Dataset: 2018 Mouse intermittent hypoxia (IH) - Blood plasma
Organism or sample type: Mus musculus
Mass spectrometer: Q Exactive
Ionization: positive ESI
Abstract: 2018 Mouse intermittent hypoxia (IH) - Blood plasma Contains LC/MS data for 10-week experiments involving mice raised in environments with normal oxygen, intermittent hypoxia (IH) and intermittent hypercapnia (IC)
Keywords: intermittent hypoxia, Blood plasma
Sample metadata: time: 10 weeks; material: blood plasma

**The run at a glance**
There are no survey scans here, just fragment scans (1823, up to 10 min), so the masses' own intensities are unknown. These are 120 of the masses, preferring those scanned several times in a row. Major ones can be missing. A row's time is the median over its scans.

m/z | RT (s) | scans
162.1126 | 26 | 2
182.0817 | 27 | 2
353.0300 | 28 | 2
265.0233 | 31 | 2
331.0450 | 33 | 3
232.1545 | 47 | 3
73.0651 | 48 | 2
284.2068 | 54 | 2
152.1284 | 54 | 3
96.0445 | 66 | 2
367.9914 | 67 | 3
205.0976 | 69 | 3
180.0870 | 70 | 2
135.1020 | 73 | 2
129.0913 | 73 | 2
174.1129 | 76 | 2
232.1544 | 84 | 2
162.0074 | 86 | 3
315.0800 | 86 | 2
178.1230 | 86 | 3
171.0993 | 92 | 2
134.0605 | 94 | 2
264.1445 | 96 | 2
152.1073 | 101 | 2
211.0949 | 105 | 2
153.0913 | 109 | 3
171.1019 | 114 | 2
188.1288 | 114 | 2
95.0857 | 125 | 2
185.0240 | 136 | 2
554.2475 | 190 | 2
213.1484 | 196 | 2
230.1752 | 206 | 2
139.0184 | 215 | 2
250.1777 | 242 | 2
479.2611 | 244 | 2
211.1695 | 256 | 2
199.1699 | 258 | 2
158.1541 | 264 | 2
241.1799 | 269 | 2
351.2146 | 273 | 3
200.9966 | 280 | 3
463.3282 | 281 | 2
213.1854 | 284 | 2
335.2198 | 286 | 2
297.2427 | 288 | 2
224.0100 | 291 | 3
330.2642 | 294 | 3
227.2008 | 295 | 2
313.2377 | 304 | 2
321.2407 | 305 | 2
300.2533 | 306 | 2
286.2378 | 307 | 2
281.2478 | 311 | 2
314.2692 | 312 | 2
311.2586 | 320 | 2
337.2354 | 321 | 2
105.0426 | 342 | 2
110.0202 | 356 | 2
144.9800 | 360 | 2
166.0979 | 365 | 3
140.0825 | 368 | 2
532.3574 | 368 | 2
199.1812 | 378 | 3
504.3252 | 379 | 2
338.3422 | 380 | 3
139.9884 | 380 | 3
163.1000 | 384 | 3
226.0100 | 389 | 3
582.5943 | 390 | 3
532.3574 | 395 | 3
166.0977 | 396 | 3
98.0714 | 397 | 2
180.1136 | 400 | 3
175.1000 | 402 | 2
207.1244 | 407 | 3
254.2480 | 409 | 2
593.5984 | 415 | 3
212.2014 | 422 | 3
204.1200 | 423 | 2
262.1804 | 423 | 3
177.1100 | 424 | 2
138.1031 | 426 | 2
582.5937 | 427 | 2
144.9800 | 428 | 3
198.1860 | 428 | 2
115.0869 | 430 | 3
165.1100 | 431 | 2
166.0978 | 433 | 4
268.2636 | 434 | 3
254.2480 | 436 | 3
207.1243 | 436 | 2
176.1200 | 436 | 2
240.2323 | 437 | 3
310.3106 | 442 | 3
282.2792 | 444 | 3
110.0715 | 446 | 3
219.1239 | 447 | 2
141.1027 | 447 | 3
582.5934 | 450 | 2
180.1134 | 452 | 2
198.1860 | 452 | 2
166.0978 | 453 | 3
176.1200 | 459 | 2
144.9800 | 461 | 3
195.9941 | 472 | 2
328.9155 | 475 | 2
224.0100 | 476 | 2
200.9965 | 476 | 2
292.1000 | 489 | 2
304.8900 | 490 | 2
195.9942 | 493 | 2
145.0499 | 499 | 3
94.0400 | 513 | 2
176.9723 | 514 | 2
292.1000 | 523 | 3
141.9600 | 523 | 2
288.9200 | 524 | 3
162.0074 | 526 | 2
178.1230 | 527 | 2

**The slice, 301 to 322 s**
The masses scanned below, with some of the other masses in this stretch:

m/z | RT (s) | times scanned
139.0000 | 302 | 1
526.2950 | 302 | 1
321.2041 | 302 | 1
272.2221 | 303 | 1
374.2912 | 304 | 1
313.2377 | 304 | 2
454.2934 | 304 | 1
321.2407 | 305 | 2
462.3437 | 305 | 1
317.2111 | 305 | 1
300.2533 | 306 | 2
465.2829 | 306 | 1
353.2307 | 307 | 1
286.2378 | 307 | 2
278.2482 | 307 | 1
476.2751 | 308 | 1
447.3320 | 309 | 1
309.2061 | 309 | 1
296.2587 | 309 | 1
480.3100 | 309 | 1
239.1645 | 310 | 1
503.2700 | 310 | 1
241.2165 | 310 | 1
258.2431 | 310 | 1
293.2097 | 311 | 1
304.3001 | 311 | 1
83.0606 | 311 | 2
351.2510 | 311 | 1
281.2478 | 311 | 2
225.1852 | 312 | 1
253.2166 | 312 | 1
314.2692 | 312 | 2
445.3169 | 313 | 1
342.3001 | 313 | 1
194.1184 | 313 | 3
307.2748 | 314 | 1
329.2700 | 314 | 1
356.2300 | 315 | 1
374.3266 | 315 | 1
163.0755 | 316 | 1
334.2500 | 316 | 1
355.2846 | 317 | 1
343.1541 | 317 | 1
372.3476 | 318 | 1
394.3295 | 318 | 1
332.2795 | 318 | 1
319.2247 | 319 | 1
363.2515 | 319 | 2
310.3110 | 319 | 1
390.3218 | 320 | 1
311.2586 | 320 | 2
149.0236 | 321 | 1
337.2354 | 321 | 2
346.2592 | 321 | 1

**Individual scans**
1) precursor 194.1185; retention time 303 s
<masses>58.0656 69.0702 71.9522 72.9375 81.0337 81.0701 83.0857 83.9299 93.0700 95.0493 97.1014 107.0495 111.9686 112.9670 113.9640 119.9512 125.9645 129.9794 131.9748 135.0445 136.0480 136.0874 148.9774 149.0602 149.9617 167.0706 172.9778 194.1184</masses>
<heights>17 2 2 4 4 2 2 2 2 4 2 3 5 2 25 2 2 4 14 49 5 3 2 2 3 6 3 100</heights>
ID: Tentatively (4-carboxyphenyl)methyl-trimethylazanium, C[N+](C)(C)Cc1ccc(C(=O)O)cc1 (C11H16NO2, [M]+).
Candidates for C11H16NO2 [M]+, with the chance of each:
- 0.58 (4-carboxyphenyl)methyl-trimethylazanium, C[N+](C)(C)Cc1ccc(C(=O)O)cc1
- 0.42 none of these
Peak formulas, by exact mass:
- 58.0656: C3H8N+ (C8H8O2 lost)
- 69.0702: C5H9+ (C6H7NO2 lost)
- 81.0337: C5H5O+ (C6H11NO lost)
- 95.0493: C6H7O+ (C5H9NO lost)
- 107.0495: C7H7O+ (C4H9NO lost)
- 135.0445: C8H7O2+ (C3H9N lost)
- 194.1184: C11H16NO2+ (precursor)

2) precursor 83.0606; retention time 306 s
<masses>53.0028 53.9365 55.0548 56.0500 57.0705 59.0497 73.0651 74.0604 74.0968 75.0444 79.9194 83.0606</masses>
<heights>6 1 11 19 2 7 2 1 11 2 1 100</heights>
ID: Composition C4H7N2+; not identified further. May be an in-source fragment.

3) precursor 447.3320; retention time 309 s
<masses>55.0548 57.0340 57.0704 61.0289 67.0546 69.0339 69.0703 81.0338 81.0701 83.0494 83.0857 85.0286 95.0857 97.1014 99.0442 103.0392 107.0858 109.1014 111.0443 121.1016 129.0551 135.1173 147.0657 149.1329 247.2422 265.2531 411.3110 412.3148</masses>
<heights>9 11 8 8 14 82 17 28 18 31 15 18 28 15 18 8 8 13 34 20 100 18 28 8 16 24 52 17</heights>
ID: C24H47O7+; most likely C24H46O7 as [M+H]+. No structure assigned. Likely class: Fatty Acyls.
Peak formulas, by exact mass:
- 55.0548: C4H7+
- 57.0340: C3H5O+
- 57.0704: C4H9+
- 61.0289: C2H5O2+
- 67.0546: C5H7+
- 69.0339: C4H5O+
- 69.0703: C5H9+
- 81.0338: C5H5O+
- 81.0701: C6H9+
- 83.0494: C5H7O+
- 83.0857: C6H11+
- 85.0286: C4H5O2+
- 95.0857: C7H11+
- 97.1014: C7H13+
- 99.0442: C5H7O2+
- 103.0392: C4H7O3+
- 107.0858: C8H11+
- 109.1014: C8H13+
- 111.0443: C6H7O2+
- 121.1016: C9H13+
- 129.0551: C6H9O3+
- 135.1173: C10H15+
- 147.0657: C6H11O4+
- 149.1329: C11H17+
- 265.2531: C18H33O+ (C6H14O6 lost)
- 411.3110: C24H43O5+ (2 H2O lost)

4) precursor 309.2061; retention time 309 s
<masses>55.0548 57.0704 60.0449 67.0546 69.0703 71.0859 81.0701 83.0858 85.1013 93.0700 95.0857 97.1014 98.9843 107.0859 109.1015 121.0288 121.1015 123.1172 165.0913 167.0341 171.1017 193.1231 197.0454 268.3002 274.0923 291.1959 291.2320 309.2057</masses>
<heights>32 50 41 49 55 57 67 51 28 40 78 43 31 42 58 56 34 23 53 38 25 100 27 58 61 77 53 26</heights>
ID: Tentatively the lipid FA 18:4;O2 (C18H28O4, [M+H]+).
Peak formulas, by exact mass:
- 55.0548: C4H7+
- 57.0704: C4H9+
- 67.0546: C5H7+
- 69.0703: C5H9+
- 71.0859: C5H11+
- 81.0701: C6H9+
- 83.0858: C6H11+
- 85.1013: C6H13+
- 93.0700: C7H9+
- 95.0857: C7H11+
- 97.1014: C7H13+
- 107.0859: C8H11+
- 109.1015: C8H13+
- 121.0288: C7H5O2+ (C11H24O2 lost)
- 121.1015: C9H13+ (C9H16O4 lost)
- 123.1172: C9H15+ (C9H14O4 lost)
- 165.0913: C10H13O2+ (C8H16O2 lost)
- 167.0341: C8H7O4+ (C10H22 lost)
- 171.1017: C9H15O3+ (C9H14O lost)
- 193.1231: C12H17O2+ (C6H12O2 lost)
- 291.1959: C18H27O3+ (H2O lost)
- 309.2057: C18H29O4+ (precursor)

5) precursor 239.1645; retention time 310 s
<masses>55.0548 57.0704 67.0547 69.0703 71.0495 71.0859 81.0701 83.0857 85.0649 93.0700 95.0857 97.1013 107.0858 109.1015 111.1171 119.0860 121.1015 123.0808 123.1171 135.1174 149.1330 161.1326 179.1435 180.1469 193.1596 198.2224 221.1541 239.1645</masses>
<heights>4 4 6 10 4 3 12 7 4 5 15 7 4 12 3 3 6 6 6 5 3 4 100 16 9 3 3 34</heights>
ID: Composition C14H23O3+; not identified further.
Peak formulas, by exact mass:
- 57.0704: C4H9+ (C10H14O3 lost)
- 67.0547: C5H7+ (C9H16O3 lost)
- 69.0703: C5H9+ (C9H14O3 lost)
- 81.0701: C6H9+ (C8H14O3 lost)
- 83.0857: C6H11+ (C8H12O3 lost)
- 85.0649: C5H9O+ (C9H14O2 lost)
- 93.0700: C7H9+ (C7H14O3 lost)
- 95.0857: C7H11+ (C7H12O3 lost)
- 97.1013: C7H13+ (C7H10O3 lost)
- 107.0858: C8H11+ (C6H12O3 lost)
- 109.1015: C8H13+ (C6H10O3 lost)
- 121.1015: C9H13+ (C5H10O3 lost)
- 123.0808: C8H11O+ (C6H12O2 lost)
- 123.1171: C9H15+ (C5H8O3 lost)
- 135.1174: C10H15+ (C4H8O3 lost)
- 161.1326: C12H17+ (C2H6O3 lost)
- 179.1435: C12H19O+ (C2H4O2 lost)
- 193.1596: C13H21O+ (CH2O2 lost)
- 239.1645: C14H23O3+ (precursor)

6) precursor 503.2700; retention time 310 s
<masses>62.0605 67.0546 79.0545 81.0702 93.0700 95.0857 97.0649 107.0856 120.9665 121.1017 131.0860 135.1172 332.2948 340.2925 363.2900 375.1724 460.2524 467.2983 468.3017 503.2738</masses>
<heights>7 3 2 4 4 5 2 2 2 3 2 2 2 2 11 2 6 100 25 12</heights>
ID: Small ions: 95.0857 C7H11+, 62.0605 C2H8NO+. No formula scored well. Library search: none.

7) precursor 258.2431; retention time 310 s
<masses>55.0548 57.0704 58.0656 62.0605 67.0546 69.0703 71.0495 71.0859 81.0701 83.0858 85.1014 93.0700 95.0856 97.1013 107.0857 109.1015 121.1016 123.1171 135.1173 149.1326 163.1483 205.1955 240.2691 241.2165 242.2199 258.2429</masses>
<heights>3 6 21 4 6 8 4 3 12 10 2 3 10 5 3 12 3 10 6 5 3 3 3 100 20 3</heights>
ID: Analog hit: Heptadecanoyl Ethanolamide | CCCCCCCCCCCCCCCCC(=O)NCCO | [M+H]+ | delta -56.0626 | -C4H8. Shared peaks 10, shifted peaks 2. Formula C15H31NO2, [M+H]+. The scaffold is a hypothesis.
Peak formulas, by exact mass:
- 55.0548: C4H7+
- 67.0546: C5H7+
- 69.0703: C5H9+ (C10H23NO2 lost)
- 71.0859: C5H11+ (C10H21NO2 lost)
- 81.0701: C6H9+
- 83.0858: C6H11+ (C9H21NO2 lost)
- 85.1014: C6H13+ (C9H19NO2 lost)
- 95.0856: C7H11+
- 97.1013: C7H13+ (C8H19NO2 lost)
- 109.1015: C8H13+
- 123.1171: C9H15+
- 241.2165: C15H29O2+ (NH3 lost)
- 258.2429: C15H32NO2+ (precursor)

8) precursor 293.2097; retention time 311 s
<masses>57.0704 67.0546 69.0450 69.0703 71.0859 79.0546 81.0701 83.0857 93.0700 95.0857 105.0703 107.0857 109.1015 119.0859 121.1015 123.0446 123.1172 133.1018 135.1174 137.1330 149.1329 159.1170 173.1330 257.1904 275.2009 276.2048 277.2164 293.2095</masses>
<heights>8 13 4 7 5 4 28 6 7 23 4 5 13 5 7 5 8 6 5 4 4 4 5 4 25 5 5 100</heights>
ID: Small ions: 173.1330 C13H17+, 159.1170 C12H15+, 149.1329 C11H17+, 137.1330 C10H17+, 135.1174 C10H15+, 123.1172 C9H15+, 123.0446 C7H7O2+, 121.1015 C9H13+, 119.0859 C9H11+, 109.1015 C8H13+, 107.0857 C8H11+, 105.0703 C8H9+, 95.0857 C7H11+, 93.0700 C7H9+, 83.0857 C6H11+, 81.0701 C6H9+, 79.0546 C6H7+, 71.0859 C5H11+, 69.0703 C5H9+, 69.0450 C3H5N2+, 67.0546 C5H7+, 57.0704 C4H9+. No formula scored well. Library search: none.

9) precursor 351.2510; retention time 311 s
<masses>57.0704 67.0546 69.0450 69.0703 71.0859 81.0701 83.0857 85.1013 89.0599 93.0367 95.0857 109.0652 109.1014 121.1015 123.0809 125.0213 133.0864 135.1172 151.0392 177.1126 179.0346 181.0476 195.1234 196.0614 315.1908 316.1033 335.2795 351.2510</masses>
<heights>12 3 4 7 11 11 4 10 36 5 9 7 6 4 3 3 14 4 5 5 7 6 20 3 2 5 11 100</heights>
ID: C19H36NaO4+; most likely C19H36O4 as [M+Na]+. No structure assigned.
Peak formulas, by exact mass:
- 57.0704: C4H9+
- 67.0546: C5H7+
- 69.0703: C5H9+
- 71.0859: C5H11+
- 81.0701: C6H9+
- 83.0857: C6H11+
- 85.1013: C6H13+
- 95.0857: C7H11+
- 109.0652: C7H9O+
- 109.1014: C8H13+
- 121.1015: C9H13+
- 123.0809: C8H11O+
- 125.0213: C4H6NaO3+
- 135.1172: C10H15+
- 181.0476: C7H10NaO4+ (C12H26 lost)
- 351.2510: C19H36NaO4+ (precursor)

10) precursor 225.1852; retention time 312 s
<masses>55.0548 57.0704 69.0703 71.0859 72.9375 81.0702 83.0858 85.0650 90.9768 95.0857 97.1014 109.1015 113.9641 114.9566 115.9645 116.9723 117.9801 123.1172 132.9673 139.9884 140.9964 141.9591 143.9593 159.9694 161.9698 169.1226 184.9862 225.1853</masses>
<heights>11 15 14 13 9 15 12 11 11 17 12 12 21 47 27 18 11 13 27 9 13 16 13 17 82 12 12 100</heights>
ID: Ion formula probably C14H25O2+. Some main peaks are unassigned, so the spectrum may be mixed.

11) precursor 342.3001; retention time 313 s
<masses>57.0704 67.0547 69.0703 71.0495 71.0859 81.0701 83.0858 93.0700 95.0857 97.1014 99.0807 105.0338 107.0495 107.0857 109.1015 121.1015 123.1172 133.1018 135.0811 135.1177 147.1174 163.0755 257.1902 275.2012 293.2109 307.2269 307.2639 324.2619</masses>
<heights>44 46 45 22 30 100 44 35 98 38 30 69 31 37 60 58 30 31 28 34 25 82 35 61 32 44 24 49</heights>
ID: C20H40NO3+; most likely C20H36O3 as [M+NH4]+. No structure assigned.
Peak formulas, by exact mass:
- 57.0704: C4H9+
- 67.0547: C5H7+
- 69.0703: C5H9+
- 71.0495: C4H7O+
- 71.0859: C5H11+
- 81.0701: C6H9+
- 83.0858: C6H11+
- 93.0700: C7H9+
- 95.0857: C7H11+
- 97.1014: C7H13+
- 99.0807: C6H11O+
- 105.0338: C7H5O+
- 107.0495: C7H7O+
- 107.0857: C8H11+
- 109.1015: C8H13+
- 121.1015: C9H13+
- 123.1172: C9H15+
- 133.1018: C10H13+
- 135.0811: C9H11O+
- 135.1177: C10H15+
- 147.1174: C11H15+
- 307.2639: C20H35O2+ (H2O + NH3 lost)

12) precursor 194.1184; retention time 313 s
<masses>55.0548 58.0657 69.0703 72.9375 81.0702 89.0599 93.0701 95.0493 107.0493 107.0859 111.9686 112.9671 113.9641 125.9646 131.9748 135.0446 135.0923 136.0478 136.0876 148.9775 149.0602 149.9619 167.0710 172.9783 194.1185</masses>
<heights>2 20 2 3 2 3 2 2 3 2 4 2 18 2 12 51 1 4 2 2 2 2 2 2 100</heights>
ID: Tentatively (4-carboxyphenyl)methyl-trimethylazanium, C[N+](C)(C)Cc1ccc(C(=O)O)cc1 (C11H16NO2, [M]+).
Candidates for C11H16NO2 [M]+, with the chance of each:
- 0.57 (4-carboxyphenyl)methyl-trimethylazanium, C[N+](C)(C)Cc1ccc(C(=O)O)cc1
- 0.43 none of these
Peak formulas, by exact mass:
- 58.0657: C3H8N+ (C8H8O2 lost)
- 95.0493: C6H7O+ (C5H9NO lost)
- 107.0493: C7H7O+ (C4H9NO lost)
- 135.0446: C8H7O2+ (C3H9N lost)
- 149.0602: C9H9O2+ (C2H7N lost)
- 194.1185: C11H16NO2+ (precursor)

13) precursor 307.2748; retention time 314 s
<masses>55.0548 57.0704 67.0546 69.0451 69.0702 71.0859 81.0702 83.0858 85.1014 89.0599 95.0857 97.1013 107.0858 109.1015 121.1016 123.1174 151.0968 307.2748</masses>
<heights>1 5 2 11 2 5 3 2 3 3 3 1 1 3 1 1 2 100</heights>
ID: Ion formula probably C19H35N2O+.
Peak formulas, by exact mass:
- 55.0548: C4H7+
- 57.0704: C4H9+
- 67.0546: C5H7+
- 69.0451: C3H5N2+
- 69.0702: C5H9+
- 71.0859: C5H11+
- 81.0702: C6H9+
- 83.0858: C6H11+
- 85.1014: C6H13+
- 95.0857: C7H11+
- 97.1013: C7H13+
- 107.0858: C8H11+
- 109.1015: C8H13+ (C11H22N2O lost)
- 121.1016: C9H13+ (C10H22N2O lost)
- 123.1174: C9H15+ (C10H20N2O lost)
- 307.2748: C19H35N2O+ (precursor)

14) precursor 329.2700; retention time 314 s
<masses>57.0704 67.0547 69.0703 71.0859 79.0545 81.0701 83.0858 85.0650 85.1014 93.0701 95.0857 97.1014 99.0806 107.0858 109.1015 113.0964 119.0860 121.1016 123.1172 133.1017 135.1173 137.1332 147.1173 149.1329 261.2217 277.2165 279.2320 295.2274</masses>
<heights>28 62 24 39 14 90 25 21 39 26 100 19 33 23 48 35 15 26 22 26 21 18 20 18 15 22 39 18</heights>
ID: Elutes with scan 9, and the two masses fit one molecule, C19H36O4, as [M+Na]+ there and [M+H]+ here. That would make the ion C19H37O4+.
Peak formulas, by exact mass:
- 57.0704: C4H9+
- 67.0547: C5H7+
- 69.0703: C5H9+
- 71.0859: C5H11+
- 79.0545: C6H7+
- 81.0701: C6H9+
- 83.0858: C6H11+
- 85.0650: C5H9O+
- 85.1014: C6H13+
- 93.0701: C7H9+
- 95.0857: C7H11+
- 97.1014: C7H13+
- 99.0806: C6H11O+
- 107.0858: C8H11+
- 109.1015: C8H13+
- 113.0964: C7H13O+
- 119.0860: C9H11+
- 121.1016: C9H13+
- 123.1172: C9H15+
- 133.1017: C10H13+
- 135.1173: C10H15+
- 137.1332: C10H17+ (C9H20O4 lost)
- 147.1173: C11H15+
- 149.1329: C11H17+
- 261.2217: C18H29O+
- 277.2165: C18H29O2+
- 279.2320: C18H31O2+
- 295.2274: C18H31O3+

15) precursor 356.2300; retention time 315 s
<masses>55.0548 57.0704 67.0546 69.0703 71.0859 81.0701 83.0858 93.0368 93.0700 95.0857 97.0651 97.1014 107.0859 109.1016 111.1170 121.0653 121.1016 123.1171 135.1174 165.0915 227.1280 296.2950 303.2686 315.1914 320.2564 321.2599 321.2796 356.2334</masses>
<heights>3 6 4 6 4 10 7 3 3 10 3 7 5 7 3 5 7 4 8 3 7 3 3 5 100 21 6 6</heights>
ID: Small ions: 135.1174 C10H15+, 121.1016 C9H13+, 109.1016 C8H13+, 97.1014 C7H13+, 95.0857 C7H11+, 83.0858 C6H11+, 81.0701 C6H9+, 69.0703 C5H9+, 57.0704 C4H9+. No formula scored well. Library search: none.

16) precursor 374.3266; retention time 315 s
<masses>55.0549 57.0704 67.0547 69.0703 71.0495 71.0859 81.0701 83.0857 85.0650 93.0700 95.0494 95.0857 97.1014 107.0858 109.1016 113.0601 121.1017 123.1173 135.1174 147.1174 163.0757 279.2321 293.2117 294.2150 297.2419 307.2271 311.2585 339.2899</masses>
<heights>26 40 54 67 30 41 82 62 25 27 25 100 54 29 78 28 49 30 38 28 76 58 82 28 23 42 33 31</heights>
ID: C21H44NO4+; most likely C21H40O4 as [M+NH4]+. No structure assigned.
Peak formulas, by exact mass:
- 55.0549: C4H7+
- 57.0704: C4H9+
- 67.0547: C5H7+
- 69.0703: C5H9+
- 71.0495: C4H7O+
- 71.0859: C5H11+
- 81.0701: C6H9+
- 83.0857: C6H11+
- 85.0650: C5H9O+
- 93.0700: C7H9+
- 95.0494: C6H7O+
- 95.0857: C7H11+
- 97.1014: C7H13+
- 107.0858: C8H11+
- 109.1016: C8H13+
- 113.0601: C6H9O2+
- 121.1017: C9H13+
- 123.1173: C9H15+
- 135.1174: C10H15+
- 147.1174: C11H15+
- 279.2321: C18H31O2+
- 297.2419: C18H33O3+
- 311.2585: C19H35O3+
- 339.2899: C21H39O3+ (H2O + NH3 lost)

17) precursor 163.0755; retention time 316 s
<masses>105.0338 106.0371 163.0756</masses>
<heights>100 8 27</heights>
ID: C10H11O2+; most likely C10H10O2 as [M+H]+. No structure assigned.
Candidates for C10H10O2 [M+H]+, with the chance of each:
- 0.17 Allyl benzoate, C=CCOC(=O)c1ccccc1
- 0.09 Benzoylacetone, CC(=O)CC(=O)c1ccccc1
- 0.05 1-(7-methoxycyclohepta-1,3,4,6-tetraen-1-yl)ethanone, COC1=CC=C=CC=C1C(C)=O
- 0.69 none of these
Peak formulas, by exact mass:
- 105.0338: C7H5O+ (C3H6O lost)
- 163.0756: C10H11O2+ (precursor)

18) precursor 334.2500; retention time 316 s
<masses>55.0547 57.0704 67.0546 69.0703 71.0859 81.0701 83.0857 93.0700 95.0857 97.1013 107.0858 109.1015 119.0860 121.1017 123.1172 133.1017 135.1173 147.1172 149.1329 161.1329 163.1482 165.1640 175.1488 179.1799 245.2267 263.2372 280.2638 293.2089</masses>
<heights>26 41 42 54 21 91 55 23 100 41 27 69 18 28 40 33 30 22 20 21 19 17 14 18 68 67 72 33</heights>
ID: Small ions: 165.1640 C12H21+, 163.1482 C12H19+, 161.1329 C12H17+, 149.1329 C11H17+, 147.1172 C11H15+, 135.1173 C10H15+, 133.1017 C10H13+, 123.1172 C9H15+, 121.1017 C9H13+, 119.0860 C9H11+, 109.1015 C8H13+, 107.0858 C8H11+, 97.1013 C7H13+, 95.0857 C7H11+, 93.0700 C7H9+, 83.0857 C6H11+, 81.0701 C6H9+, 71.0859 C5H11+, 69.0703 C5H9+, 67.0546 C5H7+, 57.0704 C4H9+, 55.0547 C4H7+. No formula scored well. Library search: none.

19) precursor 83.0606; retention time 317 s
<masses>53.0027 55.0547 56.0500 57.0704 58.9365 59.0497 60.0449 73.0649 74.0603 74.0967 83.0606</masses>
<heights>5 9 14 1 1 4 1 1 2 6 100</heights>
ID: Composition C4H7N2+; not identified further. May be an in-source fragment.

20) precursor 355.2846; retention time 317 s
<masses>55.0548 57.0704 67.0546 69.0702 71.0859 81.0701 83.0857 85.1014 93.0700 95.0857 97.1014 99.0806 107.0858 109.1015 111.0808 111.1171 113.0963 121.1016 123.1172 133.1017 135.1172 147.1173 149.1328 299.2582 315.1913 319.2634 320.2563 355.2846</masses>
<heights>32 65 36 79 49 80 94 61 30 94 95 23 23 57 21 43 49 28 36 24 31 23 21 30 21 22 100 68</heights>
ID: Composition C21H39O4+; not identified further.
Peak formulas, by exact mass:
- 55.0548: C4H7+
- 57.0704: C4H9+
- 67.0546: C5H7+
- 69.0702: C5H9+
- 71.0859: C5H11+
- 81.0701: C6H9+
- 83.0857: C6H11+
- 85.1014: C6H13+
- 93.0700: C7H9+
- 95.0857: C7H11+
- 97.1014: C7H13+
- 99.0806: C6H11O+
- 107.0858: C8H11+
- 109.1015: C8H13+
- 111.0808: C7H11O+
- 111.1171: C8H15+
- 113.0963: C7H13O+
- 121.1016: C9H13+
- 123.1172: C9H15+
- 133.1017: C10H13+
- 135.1172: C10H15+
- 147.1173: C11H15+
- 149.1328: C11H17+
- 299.2582: C18H35O3+ (C3H4O lost)
- 319.2634: C21H35O2+ (2 H2O lost)
- 355.2846: C21H39O4+ (precursor)

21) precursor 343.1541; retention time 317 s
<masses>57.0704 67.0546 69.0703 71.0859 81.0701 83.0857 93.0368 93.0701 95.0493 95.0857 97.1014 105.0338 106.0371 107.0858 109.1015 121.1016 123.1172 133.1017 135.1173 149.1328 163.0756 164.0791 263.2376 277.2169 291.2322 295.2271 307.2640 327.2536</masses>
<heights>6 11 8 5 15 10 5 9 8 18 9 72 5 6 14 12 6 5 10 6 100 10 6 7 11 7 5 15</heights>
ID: Tentatively Di(propylene glycol) dibenzoate, CC(COCC(C)OC(=O)c1ccccc1)OC(=O)c1ccccc1 (C20H22O5, [M+H]+).
Candidates for C20H22O5 [M+H]+, with the chance of each:
- 0.55 Di(propylene glycol) dibenzoate, CC(COCC(C)OC(=O)c1ccccc1)OC(=O)c1ccccc1
- 0.08 2-(2-benzoyloxypropoxy)propyl benzoate, CC(COC(=O)c1ccccc1)OCC(C)OC(=O)c1ccccc1
- 0.06 3-(3-benzoyloxypropoxy)propyl benzoate, O=C(OCCCOCCCOC(=O)c1ccccc1)c1ccccc1
- 0.05 1-(1-benzoyloxypropoxy)propyl benzoate, CCC(OC(=O)c1ccccc1)OC(CC)OC(=O)c1ccccc1
- 0.03 2-(1-benzoyloxypropan-2-yloxy)propyl benzoate, CC(COC(=O)c1ccccc1)OC(C)COC(=O)c1ccccc1
- 0.23 none of these
Peak formulas, by exact mass:
- 57.0704: C4H9+
- 67.0546: C5H7+
- 69.0703: C5H9+
- 71.0859: C5H11+
- 81.0701: C6H9+
- 83.0857: C6H11+
- 93.0701: C7H9+
- 95.0493: C6H7O+
- 95.0857: C7H11+
- 97.1014: C7H13+
- 105.0338: C7H5O+
- 107.0858: C8H11+
- 109.1015: C8H13+
- 121.1016: C9H13+
- 123.1172: C9H15+
- 133.1017: C10H13+
- 135.1173: C10H15+
- 149.1328: C11H17+ (C9H6O5 lost)
- 163.0756: C10H11O2+ (C10H12O3 lost)

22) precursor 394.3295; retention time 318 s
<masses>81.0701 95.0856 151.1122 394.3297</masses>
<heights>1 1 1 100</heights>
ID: Composition C22H45NNaO3+; not identified further. This ion alone may not settle the call.
Peak formulas, by exact mass:
- 81.0701: C6H9+
- 95.0856: C7H11+
- 151.1122: C10H15O+
- 394.3297: C22H45NNaO3+ (precursor)

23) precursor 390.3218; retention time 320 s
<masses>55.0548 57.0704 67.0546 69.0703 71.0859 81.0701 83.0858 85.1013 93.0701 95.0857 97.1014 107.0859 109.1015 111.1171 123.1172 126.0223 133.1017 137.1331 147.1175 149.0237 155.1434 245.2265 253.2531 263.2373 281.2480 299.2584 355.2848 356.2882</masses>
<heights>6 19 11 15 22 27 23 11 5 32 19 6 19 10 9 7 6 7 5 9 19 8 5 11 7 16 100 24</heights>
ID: Likely the lipid MG 18:1;O (C21H40O5, [M+NH4]+).
Peak formulas, by exact mass:
- 55.0548: C4H7+
- 57.0704: C4H9+
- 67.0546: C5H7+
- 69.0703: C5H9+
- 71.0859: C5H11+
- 81.0701: C6H9+
- 83.0858: C6H11+
- 85.1013: C6H13+
- 93.0701: C7H9+
- 95.0857: C7H11+
- 97.1014: C7H13+
- 107.0859: C8H11+
- 109.1015: C8H13+
- 111.1171: C8H15+
- 123.1172: C9H15+
- 133.1017: C10H13+
- 137.1331: C10H17+
- 147.1175: C11H15+
- 155.1434: C10H19O+
- 245.2265: C18H29+
- 253.2531: C17H33O+ (C4H11NO4 lost)
- 263.2373: C18H31O+
- 281.2480: C18H33O2+
- 299.2584: C18H35O3+ (C3H9NO2 lost)
- 355.2848: C21H39O4+ (H2O + NH3 lost)

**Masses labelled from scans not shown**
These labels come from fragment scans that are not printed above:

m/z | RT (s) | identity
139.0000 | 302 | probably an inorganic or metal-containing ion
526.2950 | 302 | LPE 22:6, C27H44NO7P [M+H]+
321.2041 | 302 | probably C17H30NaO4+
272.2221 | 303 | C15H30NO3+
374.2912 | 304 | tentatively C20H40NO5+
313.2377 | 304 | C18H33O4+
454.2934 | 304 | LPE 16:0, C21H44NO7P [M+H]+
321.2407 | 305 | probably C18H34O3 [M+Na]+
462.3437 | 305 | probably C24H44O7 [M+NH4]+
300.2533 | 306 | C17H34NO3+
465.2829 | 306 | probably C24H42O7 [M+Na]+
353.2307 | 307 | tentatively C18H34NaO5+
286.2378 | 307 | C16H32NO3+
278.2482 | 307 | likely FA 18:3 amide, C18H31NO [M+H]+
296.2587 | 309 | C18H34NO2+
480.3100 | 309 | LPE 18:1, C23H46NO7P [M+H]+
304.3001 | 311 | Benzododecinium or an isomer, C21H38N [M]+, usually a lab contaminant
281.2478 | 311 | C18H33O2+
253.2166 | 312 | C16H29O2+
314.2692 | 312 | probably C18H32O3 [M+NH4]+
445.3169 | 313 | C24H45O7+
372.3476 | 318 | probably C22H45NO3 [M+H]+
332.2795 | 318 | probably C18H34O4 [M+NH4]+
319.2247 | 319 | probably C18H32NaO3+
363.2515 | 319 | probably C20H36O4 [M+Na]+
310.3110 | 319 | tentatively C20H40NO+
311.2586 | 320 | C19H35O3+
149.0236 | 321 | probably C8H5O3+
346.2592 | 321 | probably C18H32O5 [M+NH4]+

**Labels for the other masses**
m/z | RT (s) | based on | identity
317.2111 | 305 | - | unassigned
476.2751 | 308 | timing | probably [M+Na]+ of the molecule that gives 454.2934 (LPE 16:0)
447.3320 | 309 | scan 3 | probably C24H46O7 [M+H]+
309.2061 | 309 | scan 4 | tentatively FA 18:4;O2, C18H28O4 [M+H]+
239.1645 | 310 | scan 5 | C14H23O3+
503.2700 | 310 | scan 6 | unassigned
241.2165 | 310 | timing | probably [M+H-NH3]+ of the molecule that gives 258.2431 (C15H31NO2)
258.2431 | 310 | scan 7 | probably C15H31NO2 [M+H]+
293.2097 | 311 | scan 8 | unassigned
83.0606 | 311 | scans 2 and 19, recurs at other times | probably C4H7N2+ (perhaps background, or a peak's tail)
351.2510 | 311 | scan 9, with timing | probably [M+Na]+ of the molecule that gives 329.2700 (C19H36O4)
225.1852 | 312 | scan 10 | tentatively C14H25O2+ (the spectrum may be mixed)
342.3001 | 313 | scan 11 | probably C20H36O3 [M+NH4]+
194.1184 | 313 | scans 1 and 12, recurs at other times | tentatively (4-carboxyphenyl)methyl-trimethylazanium, C11H16NO2 [M]+, usually a lab contaminant (perhaps background, or a peak's tail)
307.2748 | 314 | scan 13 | tentatively C19H35N2O+
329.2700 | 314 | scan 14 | probably C19H36O4 [M+H]+
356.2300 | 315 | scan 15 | unassigned
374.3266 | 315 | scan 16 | probably C21H40O4 [M+NH4]+
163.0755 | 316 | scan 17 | probably C10H10O2 [M+H]+
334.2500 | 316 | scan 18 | unassigned
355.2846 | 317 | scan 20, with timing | probably [M+H-H2O]+ of the molecule that gives 390.3218 (likely MG 18:1;O)
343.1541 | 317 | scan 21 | tentatively Di(propylene glycol) dibenzoate, C20H22O5 [M+H]+, usually a lab contaminant
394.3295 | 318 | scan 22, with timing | probably [M+Na]+ of the molecule that gives 372.3476 (C22H45NO3)
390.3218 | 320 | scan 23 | likely MG 18:1;O, C21H40O5 [M+NH4]+
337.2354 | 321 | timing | probably [M+Na]+ of the molecule that gives 332.2795 (C18H34O4)

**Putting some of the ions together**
- At 304 s, 2 masses probably come from one molecule, LPE 16:0 (C21H44NO7P): 454.2934 [M+H]+ and 476.2751 [M+Na]+.
- At 310 s, 2 masses probably come from one molecule, C15H31NO2: 258.2431 [M+H]+ and 241.2165 [M+H-NH3]+.
- At 314 s, 2 masses probably come from one molecule, C19H36O4: 329.2700 [M+H]+ and 351.2510 [M+Na]+.
- At 318 s, 2 masses probably come from one molecule, C22H45NO3: 372.3476 [M+H]+ and 394.3295 [M+Na]+.
- At 318 s, 2 masses probably come from one molecule, C18H34O4: 332.2795 [M+NH4]+ and 337.2354 [M+Na]+.
- At 320 s, 2 masses probably come from one molecule, likely MG 18:1;O (C21H40O5): 390.3218 [M+NH4]+ and 355.2846 [M+H-H2O]+.